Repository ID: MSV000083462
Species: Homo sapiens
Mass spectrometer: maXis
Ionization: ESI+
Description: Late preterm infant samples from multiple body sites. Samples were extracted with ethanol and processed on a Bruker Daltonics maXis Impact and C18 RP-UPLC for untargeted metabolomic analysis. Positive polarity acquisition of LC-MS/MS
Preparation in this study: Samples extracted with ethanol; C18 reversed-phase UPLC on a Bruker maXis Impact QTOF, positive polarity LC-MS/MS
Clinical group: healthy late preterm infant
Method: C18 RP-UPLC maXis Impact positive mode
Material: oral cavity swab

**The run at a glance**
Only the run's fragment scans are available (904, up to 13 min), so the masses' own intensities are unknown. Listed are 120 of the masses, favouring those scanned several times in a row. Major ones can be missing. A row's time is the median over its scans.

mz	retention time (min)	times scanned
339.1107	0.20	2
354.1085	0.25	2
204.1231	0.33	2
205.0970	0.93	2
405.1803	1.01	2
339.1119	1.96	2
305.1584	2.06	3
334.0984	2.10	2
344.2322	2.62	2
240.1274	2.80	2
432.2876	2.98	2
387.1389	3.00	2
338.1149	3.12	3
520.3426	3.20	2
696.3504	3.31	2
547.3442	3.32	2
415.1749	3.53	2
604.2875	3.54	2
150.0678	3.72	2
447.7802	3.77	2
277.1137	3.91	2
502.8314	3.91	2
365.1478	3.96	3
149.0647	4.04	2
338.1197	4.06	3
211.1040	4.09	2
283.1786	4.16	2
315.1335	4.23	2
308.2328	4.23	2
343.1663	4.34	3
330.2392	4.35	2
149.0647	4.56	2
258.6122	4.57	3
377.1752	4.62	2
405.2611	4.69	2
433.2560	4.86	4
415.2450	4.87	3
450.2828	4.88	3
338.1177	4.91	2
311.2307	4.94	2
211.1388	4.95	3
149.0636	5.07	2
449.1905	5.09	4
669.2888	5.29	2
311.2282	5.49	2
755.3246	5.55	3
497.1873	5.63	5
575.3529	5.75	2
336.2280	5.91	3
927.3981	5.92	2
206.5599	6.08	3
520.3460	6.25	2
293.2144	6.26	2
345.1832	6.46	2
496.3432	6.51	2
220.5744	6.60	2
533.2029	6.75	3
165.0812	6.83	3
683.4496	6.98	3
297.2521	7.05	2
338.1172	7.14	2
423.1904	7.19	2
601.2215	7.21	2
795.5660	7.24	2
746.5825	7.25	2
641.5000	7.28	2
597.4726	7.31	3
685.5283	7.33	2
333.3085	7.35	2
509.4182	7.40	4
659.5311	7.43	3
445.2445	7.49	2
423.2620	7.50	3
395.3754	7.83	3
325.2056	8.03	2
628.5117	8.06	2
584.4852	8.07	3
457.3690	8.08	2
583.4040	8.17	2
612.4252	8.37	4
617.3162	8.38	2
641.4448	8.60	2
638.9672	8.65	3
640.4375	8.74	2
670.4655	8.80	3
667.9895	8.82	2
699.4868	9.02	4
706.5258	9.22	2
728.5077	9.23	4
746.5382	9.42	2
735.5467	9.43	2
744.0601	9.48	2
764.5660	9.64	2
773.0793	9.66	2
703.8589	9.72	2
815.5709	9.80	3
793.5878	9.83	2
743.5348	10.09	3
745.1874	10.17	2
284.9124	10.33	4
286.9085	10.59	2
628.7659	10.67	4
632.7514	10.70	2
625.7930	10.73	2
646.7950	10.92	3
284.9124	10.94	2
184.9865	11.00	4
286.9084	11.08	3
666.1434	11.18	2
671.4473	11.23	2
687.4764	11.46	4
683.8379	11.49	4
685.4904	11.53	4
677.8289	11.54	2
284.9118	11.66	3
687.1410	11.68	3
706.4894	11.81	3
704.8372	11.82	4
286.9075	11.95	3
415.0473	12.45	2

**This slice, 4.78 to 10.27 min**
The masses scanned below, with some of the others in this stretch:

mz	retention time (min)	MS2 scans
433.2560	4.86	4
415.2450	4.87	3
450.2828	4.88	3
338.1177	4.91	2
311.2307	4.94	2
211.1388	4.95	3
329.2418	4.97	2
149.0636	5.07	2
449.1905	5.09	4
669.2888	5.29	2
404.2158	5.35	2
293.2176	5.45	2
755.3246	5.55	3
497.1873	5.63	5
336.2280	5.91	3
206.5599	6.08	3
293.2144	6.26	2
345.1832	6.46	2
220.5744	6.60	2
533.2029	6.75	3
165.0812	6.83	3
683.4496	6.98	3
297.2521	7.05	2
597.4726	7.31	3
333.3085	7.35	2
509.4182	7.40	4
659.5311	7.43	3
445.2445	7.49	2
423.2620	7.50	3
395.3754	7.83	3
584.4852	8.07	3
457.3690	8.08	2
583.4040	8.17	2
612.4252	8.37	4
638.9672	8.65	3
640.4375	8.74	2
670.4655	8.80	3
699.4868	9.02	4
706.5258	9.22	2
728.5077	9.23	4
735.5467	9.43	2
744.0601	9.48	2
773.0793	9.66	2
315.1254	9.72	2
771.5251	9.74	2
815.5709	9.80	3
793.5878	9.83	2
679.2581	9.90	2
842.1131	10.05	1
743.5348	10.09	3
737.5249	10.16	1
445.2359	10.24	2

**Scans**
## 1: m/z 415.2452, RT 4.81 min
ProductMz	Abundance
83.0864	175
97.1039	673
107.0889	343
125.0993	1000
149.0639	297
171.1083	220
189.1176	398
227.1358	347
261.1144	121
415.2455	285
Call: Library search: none. No confident formula. By mass alone: 83.0864 C6H11+.

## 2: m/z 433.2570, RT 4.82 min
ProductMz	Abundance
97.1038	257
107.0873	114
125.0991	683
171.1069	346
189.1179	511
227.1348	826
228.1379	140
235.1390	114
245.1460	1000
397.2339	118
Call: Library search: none. No confident formula. Precursor loses 2 H2O to 397.2339. By mass alone: 107.0873 C8H11+.

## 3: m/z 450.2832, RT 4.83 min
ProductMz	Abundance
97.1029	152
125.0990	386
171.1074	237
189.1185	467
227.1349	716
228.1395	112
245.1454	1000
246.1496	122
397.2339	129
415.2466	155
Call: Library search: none. No confident formula. Precursor loses H2O + NH3 to 415.2466. By mass alone: 97.1029 C7H13+.

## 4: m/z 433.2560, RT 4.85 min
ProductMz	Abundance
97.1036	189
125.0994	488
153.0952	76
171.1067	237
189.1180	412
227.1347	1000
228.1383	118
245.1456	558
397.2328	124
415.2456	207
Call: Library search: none. No confident formula. Precursor loses H2O to 415.2456, 2 H2O to 397.2328.

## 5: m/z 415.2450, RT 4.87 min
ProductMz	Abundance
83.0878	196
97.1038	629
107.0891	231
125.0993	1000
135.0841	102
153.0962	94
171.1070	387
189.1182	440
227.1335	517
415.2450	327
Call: Best ion formula, uncertain: C23H36NaO5+. This ion alone may not settle the call. Much of the strong signal is not assigned to this ion.

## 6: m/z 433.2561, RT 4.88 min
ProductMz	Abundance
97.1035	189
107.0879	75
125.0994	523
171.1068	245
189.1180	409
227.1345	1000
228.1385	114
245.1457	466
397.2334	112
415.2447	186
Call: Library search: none. No confident formula. Precursor loses H2O to 415.2447, 2 H2O to 397.2334.

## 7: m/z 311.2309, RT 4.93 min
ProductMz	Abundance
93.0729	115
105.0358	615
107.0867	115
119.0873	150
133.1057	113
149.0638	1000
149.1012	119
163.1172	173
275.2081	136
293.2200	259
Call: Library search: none. No confident formula. Precursor loses H2O to 293.2200, 2 H2O to 275.2081. By mass alone: 107.0867 C8H11+.

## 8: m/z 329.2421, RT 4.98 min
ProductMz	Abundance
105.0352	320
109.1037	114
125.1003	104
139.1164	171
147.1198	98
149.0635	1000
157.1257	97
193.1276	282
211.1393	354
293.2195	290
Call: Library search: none. No confident formula. Precursor loses 2 H2O to 293.2195.

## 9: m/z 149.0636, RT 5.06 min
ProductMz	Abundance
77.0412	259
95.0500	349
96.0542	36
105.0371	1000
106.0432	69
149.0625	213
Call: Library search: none. Formula candidates: C6H13O2S+ 0.60. Under C6H13O2S+: fragment formulas: 105.0371 C4H9OS+, 95.0500 C6H7O+, 77.0412 C3H9S+.

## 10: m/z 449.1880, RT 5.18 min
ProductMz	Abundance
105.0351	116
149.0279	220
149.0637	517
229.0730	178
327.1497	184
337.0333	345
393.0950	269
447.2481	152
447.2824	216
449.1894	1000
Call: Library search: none. No confident formula.

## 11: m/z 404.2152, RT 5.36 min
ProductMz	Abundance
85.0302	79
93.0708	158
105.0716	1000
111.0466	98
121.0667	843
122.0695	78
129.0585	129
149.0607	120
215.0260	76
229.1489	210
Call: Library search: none. No confident formula. By mass alone: 93.0708 C7H9+, 85.0302 C4H5O2+.

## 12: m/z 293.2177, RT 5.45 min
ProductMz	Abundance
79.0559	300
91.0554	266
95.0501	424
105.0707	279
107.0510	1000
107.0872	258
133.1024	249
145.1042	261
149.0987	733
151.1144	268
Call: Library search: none. No confident formula. By mass alone: 79.0559 C6H7+.

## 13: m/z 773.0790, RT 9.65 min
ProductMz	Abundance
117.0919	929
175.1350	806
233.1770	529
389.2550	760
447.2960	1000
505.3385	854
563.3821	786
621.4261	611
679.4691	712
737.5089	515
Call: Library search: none. No confident formula.

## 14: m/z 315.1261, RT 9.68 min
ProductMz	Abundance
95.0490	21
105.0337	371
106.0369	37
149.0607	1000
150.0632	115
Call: [M+H]+ of C18H18O5; probably Diethylene glycol dibenzoate, O=C(OCCOCCOC(=O)c1ccccc1)c1ccccc1 or a near isomer. Confidence 0.89.
Possible structures for C18H18O5 [M+H]+ (probability):
  Diethylene glycol dibenzoate, O=C(OCCOCCOC(=O)c1ccccc1)c1ccccc1 (0.45)
  something else (0.55)
Fragment ions:
  105.0337 = C7H5O+
  149.0607 = C9H9O2+ (loss of C9H10O3)

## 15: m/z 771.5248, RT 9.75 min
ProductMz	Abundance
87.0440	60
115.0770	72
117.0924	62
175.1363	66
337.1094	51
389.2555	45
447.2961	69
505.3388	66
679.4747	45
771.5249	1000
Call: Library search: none. No confident formula. By mass alone: 115.0770 C6H11O2+, 87.0440 C4H7O2+.

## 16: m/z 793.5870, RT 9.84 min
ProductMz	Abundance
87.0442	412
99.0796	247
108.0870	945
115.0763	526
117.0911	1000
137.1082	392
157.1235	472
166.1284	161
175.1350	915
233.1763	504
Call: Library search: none. No confident formula. By mass alone: 137.1082 C8H13N2+, 87.0442 C4H7O2+.

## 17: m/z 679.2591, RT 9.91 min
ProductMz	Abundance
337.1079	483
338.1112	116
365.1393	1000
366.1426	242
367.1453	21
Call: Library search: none. Formula candidates: C33H43O15+ 0.52; C31H44NaO15+ 0.10. If right, neutral C33H42O15, [M+H]+. Under C33H43O15+: assigned product ions: 365.1393 C22H21O5+, 337.1079 C20H17O5+.

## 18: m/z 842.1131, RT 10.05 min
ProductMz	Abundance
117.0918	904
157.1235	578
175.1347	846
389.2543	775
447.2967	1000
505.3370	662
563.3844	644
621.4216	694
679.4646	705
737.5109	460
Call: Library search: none. No confident formula.

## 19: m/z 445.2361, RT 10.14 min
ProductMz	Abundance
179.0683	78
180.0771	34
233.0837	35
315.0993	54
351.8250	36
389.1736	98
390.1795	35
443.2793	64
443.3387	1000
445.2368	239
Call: Best ion formula, uncertain: C20H39NaO7P+. A better scan would help confirm this. Much of the strong signal is not assigned to this ion.

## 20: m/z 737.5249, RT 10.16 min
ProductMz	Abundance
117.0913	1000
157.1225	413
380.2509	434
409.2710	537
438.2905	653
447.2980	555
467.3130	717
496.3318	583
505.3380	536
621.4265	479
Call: A weak lead: SM 36:6;O3, C41H73N2O7P, [M+H]+. A better scan would help confirm this. Confidence 0.67.
Fragment ions:
  117.0913 = C6H13O2+
  157.1225 = C9H17O2+
  505.3380 = C25H50N2O6P+
  621.4265 = C36H62O6P+ (loss of C5H12N2O)

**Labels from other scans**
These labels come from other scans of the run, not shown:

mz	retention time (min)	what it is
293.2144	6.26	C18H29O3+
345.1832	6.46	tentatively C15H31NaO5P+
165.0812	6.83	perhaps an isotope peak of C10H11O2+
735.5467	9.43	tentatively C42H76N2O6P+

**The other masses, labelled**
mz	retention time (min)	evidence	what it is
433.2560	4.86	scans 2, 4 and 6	unknown
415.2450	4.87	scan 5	tentatively C23H36NaO5+ (the spectrum may be mixed)
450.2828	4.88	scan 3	unknown
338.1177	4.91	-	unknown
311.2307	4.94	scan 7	unknown
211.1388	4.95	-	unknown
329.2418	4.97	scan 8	unknown
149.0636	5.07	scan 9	unknown
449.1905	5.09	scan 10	unknown
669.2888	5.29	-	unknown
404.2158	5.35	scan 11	unknown
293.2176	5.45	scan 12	unknown
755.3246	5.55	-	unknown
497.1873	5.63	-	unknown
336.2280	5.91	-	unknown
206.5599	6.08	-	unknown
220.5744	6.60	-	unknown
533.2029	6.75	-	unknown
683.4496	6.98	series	likely a PEG-type polymer or detergent, in a series 44.026 Da apart in neutral mass
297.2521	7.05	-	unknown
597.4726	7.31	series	likely a PEG-type polymer or detergent, in a series 44.026 Da apart in neutral mass
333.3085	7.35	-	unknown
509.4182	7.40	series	likely a PEG-type polymer or detergent, in a series 44.026 Da apart in neutral mass
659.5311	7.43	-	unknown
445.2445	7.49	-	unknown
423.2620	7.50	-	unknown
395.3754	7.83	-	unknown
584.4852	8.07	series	likely a PEG-type polymer or detergent, in a series 44.026 Da apart in neutral mass
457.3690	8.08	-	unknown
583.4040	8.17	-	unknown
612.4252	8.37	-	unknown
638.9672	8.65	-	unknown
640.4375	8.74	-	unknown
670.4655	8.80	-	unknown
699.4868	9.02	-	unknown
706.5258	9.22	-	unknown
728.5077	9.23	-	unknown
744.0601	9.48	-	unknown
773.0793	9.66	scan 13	unknown
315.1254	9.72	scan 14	likely Diethylene glycol dibenzoate or an isomer, C18H18O5 [M+H]+, usually a lab contaminant
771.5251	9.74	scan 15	unknown
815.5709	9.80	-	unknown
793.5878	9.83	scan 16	unknown
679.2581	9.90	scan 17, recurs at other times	unknown (perhaps background, or a peak's tail)
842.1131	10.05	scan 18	unknown
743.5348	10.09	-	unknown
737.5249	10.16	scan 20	tentatively SM 36:6;O3, C41H73N2O7P [M+H]+
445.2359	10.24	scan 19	tentatively C20H39NaO7P+ (the spectrum may be mixed)